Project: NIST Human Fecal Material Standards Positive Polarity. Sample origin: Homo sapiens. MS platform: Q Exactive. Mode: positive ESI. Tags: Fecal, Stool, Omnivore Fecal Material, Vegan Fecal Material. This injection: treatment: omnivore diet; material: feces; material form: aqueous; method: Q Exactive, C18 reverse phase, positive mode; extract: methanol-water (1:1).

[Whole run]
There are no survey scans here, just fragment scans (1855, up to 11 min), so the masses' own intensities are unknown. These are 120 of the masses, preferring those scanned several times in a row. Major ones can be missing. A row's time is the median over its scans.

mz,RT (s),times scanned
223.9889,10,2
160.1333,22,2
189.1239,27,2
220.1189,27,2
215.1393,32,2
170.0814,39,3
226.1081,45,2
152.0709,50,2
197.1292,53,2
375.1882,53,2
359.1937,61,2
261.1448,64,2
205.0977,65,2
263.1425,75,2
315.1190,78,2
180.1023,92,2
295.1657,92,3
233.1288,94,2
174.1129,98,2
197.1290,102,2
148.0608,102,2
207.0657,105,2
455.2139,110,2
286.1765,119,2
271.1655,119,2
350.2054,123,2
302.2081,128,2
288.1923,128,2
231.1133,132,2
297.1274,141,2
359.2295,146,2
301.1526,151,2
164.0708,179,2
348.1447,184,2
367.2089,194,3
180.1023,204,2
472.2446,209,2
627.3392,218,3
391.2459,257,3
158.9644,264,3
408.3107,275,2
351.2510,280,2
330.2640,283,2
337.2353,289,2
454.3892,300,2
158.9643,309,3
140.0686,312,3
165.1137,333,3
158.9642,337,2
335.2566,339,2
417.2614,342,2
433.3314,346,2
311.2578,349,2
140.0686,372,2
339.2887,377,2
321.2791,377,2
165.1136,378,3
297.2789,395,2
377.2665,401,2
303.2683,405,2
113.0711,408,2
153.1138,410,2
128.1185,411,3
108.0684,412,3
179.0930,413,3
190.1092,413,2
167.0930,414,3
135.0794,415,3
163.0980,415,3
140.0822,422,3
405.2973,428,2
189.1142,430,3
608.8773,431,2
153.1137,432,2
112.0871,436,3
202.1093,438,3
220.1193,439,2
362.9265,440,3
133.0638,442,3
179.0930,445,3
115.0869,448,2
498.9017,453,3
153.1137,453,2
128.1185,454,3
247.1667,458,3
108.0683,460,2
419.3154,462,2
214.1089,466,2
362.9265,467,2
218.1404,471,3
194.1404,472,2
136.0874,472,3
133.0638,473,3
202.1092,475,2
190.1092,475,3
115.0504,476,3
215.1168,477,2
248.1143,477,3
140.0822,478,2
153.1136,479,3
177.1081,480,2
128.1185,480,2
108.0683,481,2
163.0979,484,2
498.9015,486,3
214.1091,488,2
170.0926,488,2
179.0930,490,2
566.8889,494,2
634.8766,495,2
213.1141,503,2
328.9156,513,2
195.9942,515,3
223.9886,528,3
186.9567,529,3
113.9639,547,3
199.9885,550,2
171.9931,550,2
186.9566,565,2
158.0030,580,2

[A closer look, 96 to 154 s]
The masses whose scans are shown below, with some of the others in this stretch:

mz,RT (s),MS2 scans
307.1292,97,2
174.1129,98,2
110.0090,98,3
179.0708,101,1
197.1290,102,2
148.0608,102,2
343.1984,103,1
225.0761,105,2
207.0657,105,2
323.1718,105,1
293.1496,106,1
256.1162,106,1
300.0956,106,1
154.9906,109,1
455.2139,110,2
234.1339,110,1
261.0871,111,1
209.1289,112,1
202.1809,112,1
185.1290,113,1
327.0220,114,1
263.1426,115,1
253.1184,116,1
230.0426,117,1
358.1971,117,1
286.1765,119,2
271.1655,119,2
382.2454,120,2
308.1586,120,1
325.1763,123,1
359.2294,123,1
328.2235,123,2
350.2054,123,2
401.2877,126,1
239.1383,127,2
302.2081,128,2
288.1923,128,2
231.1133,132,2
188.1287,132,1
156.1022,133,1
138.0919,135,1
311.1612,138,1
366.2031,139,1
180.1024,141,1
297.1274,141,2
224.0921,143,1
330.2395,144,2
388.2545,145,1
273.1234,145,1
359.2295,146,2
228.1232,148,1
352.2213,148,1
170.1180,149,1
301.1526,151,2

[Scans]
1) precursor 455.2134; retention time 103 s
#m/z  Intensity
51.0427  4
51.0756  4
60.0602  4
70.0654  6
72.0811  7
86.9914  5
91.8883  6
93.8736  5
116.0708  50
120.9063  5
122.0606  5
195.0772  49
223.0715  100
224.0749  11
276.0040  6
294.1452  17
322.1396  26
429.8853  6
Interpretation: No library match. No formula scored well. By mass alone: 122.0606 C7H8NO+, 116.0708 C5H10NO2+, 72.0811 C4H10N+, 70.0654 C4H8N+.

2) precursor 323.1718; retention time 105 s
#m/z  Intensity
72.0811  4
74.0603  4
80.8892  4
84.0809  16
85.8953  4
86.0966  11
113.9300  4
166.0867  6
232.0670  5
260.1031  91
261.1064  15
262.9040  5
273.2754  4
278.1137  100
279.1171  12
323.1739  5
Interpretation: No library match. Tentative formulas, best first: C15H23N4O4+ 0.41. Mass differences fit C2H7N to 278.1137. By mass alone: 86.0966 C5H12N+, 84.0809 C5H10N+.

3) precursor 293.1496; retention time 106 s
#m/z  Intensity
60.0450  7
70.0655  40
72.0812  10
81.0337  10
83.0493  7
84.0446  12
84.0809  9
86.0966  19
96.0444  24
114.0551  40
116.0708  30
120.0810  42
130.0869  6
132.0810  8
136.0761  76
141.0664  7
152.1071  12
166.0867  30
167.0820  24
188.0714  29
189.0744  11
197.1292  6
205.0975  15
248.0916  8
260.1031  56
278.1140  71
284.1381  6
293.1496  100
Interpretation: Ion formula probably C15H21N2O4+. This scan alone may not settle the call.

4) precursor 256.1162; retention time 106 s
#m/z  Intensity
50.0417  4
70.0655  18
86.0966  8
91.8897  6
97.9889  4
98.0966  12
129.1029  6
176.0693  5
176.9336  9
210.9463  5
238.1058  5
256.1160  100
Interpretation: [M+Na]+ of C10H19NO5; best candidate, uncertain: Methyl pantothenate, COC(=O)CCNC(=O)C(O)C(C)(C)CO. Class: Carboxylic acids and derivatives. This ion alone may not settle the call.

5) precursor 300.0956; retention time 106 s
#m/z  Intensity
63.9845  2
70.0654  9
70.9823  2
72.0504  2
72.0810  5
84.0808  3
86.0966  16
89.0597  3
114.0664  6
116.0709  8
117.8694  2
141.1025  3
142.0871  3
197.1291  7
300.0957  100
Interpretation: Ion C13H15N3NaO4+, likely [M+Na]+ of C13H15N3O4; structure open. This ion alone may not settle the call.

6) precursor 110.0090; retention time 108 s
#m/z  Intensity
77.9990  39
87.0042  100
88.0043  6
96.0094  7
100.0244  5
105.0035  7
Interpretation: Likely magnesium adduct ion: MgC3H4NO2+.

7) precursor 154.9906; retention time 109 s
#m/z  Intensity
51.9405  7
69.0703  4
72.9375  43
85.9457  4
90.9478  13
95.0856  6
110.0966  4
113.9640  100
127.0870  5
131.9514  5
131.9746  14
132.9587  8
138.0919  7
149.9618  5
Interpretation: Likely inorganic or metal-containing ion.

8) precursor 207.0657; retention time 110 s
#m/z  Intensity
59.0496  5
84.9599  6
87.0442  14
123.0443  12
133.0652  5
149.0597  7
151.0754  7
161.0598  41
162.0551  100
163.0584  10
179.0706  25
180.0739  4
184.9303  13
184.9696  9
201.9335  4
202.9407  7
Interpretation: The ion is C11H11O4+. This scan alone may not settle the call. Some main peaks are unassigned, so the spectrum may be mixed.

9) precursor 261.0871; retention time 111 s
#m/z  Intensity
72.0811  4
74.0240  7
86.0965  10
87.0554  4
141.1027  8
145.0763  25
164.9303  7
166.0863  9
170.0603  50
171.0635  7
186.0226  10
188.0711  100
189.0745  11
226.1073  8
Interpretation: [M+H]+ of C13H12N2O4; best candidate, uncertain: O=C(O)C1Cc2c([nH]c3ccccc23)C(C(=O)O)N1.
Ranked candidates for C13H12N2O4 [M+H]+: O=C(O)C1Cc2c([nH]c3ccccc23)C(C(=O)O)N1: 69%; something else: 31%

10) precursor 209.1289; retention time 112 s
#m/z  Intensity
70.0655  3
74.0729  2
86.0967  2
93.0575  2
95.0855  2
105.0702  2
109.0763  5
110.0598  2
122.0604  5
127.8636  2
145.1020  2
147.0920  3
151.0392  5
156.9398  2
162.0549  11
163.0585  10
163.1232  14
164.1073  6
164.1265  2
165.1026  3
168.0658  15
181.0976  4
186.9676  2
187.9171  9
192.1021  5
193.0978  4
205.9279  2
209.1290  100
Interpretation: Ion formula probably C11H17N2O2+.

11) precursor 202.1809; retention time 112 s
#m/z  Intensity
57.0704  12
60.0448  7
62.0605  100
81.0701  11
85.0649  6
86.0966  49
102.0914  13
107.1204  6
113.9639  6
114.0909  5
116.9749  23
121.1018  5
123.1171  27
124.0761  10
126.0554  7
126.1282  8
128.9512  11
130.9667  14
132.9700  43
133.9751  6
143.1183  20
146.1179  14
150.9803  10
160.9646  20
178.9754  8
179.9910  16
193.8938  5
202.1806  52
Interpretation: Ion C11H24NO2+, likely [M+H]+ of C11H23NO2; structure open.
Ranked candidates for C11H23NO2 [M+H]+: 4-Hydroxy-1-(2-hydroxyethyl)-2,2,6,6-tetramethylpiperidine, CC1(C)CC(O)CC(C)(C)N1CCO: 10%; N-(2-hydroxyethyl)nonanamide, CCCCCCCCC(=O)NCCO: 6%; something else: 84%

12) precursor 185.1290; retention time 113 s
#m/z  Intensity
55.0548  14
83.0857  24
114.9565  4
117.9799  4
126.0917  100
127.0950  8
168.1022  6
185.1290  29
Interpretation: Ion C9H17N2O2+, likely [M+H]+ of C9H16N2O2; structure open.

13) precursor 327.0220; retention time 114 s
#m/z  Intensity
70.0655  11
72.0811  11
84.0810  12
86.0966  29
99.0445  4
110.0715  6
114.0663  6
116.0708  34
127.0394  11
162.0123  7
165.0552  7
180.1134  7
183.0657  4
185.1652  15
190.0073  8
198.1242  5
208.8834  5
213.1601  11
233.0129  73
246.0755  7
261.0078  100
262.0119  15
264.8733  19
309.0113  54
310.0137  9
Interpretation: Likely Hirudonucleodisulfide b, CSc1c(C(O)CO)sc2nc3[nH]c(=O)[nH]c(=O)c3nc12 (C11H10N4O4S2, [M+H]+). Class: Pteridines and derivatives.
Ranked candidates for C11H10N4O4S2 [M+H]+: Hirudonucleodisulfide b, CSc1c(C(O)CO)sc2nc3[nH]c(=O)[nH]c(=O)c3nc12: 72%; something else: 28%

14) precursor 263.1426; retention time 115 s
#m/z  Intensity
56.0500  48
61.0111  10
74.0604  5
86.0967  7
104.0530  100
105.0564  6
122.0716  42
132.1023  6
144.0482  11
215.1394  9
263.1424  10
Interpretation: Ion C11H23N2O3S+, likely [M+H]+ of C11H22N2O3S; structure open. Class: Carboxylic acids and derivatives.
Ranked candidates for C11H22N2O3S [M+H]+: Met-Leu, CSCCC(N)C(=O)NC(CC(C)C)C(=O)O: 21%; methionylisoleucine, CCC(C)C(NC(=O)C(N)CCSC)C(=O)O: 16%; something else: 63%

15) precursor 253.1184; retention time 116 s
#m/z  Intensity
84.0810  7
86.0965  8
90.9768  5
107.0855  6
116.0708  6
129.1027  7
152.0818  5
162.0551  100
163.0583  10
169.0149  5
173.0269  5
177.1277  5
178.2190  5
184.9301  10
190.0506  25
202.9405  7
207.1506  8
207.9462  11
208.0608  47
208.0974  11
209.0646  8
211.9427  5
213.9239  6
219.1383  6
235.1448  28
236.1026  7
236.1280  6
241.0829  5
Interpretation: Ion formula probably C12H17N2O4+.

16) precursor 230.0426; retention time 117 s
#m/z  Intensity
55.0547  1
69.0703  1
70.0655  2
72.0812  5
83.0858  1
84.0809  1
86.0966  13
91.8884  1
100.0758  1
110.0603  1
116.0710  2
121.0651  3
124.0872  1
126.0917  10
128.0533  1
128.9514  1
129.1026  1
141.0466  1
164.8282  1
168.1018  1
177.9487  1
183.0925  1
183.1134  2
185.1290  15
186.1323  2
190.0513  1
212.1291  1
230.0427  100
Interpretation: Ion formula probably C10H9NNaO4+. This ion alone may not settle the call.

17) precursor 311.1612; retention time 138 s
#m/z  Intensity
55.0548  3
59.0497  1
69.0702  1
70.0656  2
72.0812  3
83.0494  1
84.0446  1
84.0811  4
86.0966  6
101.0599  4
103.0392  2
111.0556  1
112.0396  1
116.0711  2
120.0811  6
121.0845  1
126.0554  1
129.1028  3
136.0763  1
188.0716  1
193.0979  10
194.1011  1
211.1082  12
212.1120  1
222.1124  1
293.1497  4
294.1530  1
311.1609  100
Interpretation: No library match. Tentative formulas, best first: C15H23N2O5+ 0.85. Top candidate: [M+H]+ of C15H22N2O5. By mass alone: 120.0811 C8H10N+, 101.0599 C5H9O2+, 86.0966 C5H12N+, 84.0811 C5H10N+, 55.0548 C4H7+.

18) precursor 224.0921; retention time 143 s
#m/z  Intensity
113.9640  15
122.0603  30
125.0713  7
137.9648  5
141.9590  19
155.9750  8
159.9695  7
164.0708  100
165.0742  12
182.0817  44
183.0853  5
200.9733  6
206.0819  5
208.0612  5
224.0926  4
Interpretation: Ion formula probably C11H14NO4+. Possibly formed in the source.

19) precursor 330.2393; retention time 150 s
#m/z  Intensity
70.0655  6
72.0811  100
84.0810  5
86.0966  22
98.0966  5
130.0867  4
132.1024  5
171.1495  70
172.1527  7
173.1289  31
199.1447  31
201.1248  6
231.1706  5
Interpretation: Ion C16H32N3O4+, likely [M+H]+ of C16H31N3O4; structure open.
Ranked candidates for C16H31N3O4 [M+H]+: Val-Val-Leu, CC(C)CC(NC(=O)C(NC(=O)C(N)C(C)C)C(C)C)C(=O)O: 29%; Val-Val-Ile, CCC(C)C(NC(=O)C(NC(=O)C(N)C(C)C)C(C)C)C(=O)O: 18%; something else: 53%

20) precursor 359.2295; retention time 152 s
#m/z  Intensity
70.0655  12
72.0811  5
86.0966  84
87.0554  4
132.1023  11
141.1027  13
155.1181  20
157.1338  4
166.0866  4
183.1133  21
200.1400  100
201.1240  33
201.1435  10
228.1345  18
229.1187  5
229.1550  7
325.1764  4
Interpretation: Tentatively Asn-Leu-Ile, CCC(C)C(NC(=O)C(CC(C)C)NC(=O)C(N)CC(N)=O)C(=O)O or a related isomer (C16H30N4O5, [M+H]+). Class: Polypeptides.

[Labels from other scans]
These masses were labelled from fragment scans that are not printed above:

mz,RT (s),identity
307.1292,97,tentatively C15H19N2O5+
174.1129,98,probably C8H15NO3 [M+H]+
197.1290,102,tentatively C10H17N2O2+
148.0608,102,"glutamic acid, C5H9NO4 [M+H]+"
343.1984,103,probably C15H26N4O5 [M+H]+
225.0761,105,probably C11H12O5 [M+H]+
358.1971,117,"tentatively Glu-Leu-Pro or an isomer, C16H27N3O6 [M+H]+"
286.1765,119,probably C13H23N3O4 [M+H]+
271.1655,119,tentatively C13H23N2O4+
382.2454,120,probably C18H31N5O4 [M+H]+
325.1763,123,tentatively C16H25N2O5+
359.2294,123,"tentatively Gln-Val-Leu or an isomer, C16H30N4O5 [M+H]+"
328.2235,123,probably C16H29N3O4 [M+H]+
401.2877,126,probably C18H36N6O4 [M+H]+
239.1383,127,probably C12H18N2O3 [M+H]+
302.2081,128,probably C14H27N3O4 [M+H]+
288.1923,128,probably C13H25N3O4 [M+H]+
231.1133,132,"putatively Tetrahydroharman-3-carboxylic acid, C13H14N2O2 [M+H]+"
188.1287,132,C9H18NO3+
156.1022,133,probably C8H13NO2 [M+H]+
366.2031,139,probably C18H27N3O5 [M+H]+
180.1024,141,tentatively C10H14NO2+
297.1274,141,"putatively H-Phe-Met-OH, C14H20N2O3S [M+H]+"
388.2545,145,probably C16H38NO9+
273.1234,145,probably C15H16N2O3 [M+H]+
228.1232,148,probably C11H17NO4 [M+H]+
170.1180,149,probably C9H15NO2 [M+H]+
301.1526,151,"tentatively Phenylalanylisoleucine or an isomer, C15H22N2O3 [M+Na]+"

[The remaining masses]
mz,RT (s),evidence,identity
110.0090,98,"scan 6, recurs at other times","probably a magnesium adduct ion (perhaps background, or a peak's tail)"
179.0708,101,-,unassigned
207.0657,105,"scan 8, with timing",probably [M+H-H2O]+ of the molecule that gives 225.0761 (C11H12O5)
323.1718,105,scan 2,unassigned
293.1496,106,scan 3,tentatively C15H21N2O4+
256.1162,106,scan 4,"tentatively Methyl pantothenate, C10H19NO5 [M+Na]+"
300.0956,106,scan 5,probably C13H15N3O4 [M+Na]+
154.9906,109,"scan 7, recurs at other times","probably an inorganic or metal-containing ion (perhaps background, or a peak's tail)"
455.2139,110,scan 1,unassigned
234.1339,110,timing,probably [M+H]+ of the molecule that gives 256.1162 (tentatively Methyl pantothenate)
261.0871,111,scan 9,"tentatively O=C(O)C1Cc2c([nH]c3ccccc23)C(C(=O)O)N1, C13H12N2O4 [M+H]+"
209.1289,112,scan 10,tentatively C11H17N2O2+
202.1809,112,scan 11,probably C11H23NO2 [M+H]+
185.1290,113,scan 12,probably C9H16N2O2 [M+H]+
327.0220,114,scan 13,"likely Hirudonucleodisulfide b, C11H10N4O4S2 [M+H]+"
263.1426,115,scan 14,probably C11H22N2O3S [M+H]+
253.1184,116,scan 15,tentatively C12H17N2O4+
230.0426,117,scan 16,tentatively C10H9NNaO4+
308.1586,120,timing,probably [M+Na]+ of the molecule that gives 286.1765 (C13H23N3O4)
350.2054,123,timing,probably [M+Na]+ of the molecule that gives 328.2235 (C16H29N3O4)
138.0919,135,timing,probably [M+H-H2O]+ of the molecule that gives 156.1022 (C8H13NO2)
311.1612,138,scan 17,unassigned
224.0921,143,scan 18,tentatively C11H14NO4+
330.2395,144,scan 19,probably C16H31N3O4 [M+H]+
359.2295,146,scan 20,"tentatively Asn-Leu-Ile or an isomer, C16H30N4O5 [M+H]+"
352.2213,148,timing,probably [M+Na]+ of the molecule that gives 330.2395 (C16H31N3O4)

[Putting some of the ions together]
- At 105 s, 2 masses probably come from one molecule, C11H12O5: 225.0761 [M+H]+ and 207.0657 [M+H-H2O]+.
- At 106 s, 2 masses probably come from one molecule, tentatively Methyl pantothenate (C10H19NO5): 256.1162 [M+Na]+ and 234.1339 [M+H]+.
- At 119 s, 2 masses probably come from one molecule, C13H23N3O4: 286.1765 [M+H]+ and 308.1586 [M+Na]+.
- At 123 s, 2 masses probably come from one molecule, C16H29N3O4: 328.2235 [M+H]+ and 350.2054 [M+Na]+.
- At 133 s, 2 masses probably come from one molecule, C8H13NO2: 156.1022 [M+H]+ and 138.0919 [M+H-H2O]+.
- At 144 s, 2 masses probably come from one molecule, C16H31N3O4: 330.2395 [M+H]+ and 352.2213 [M+Na]+.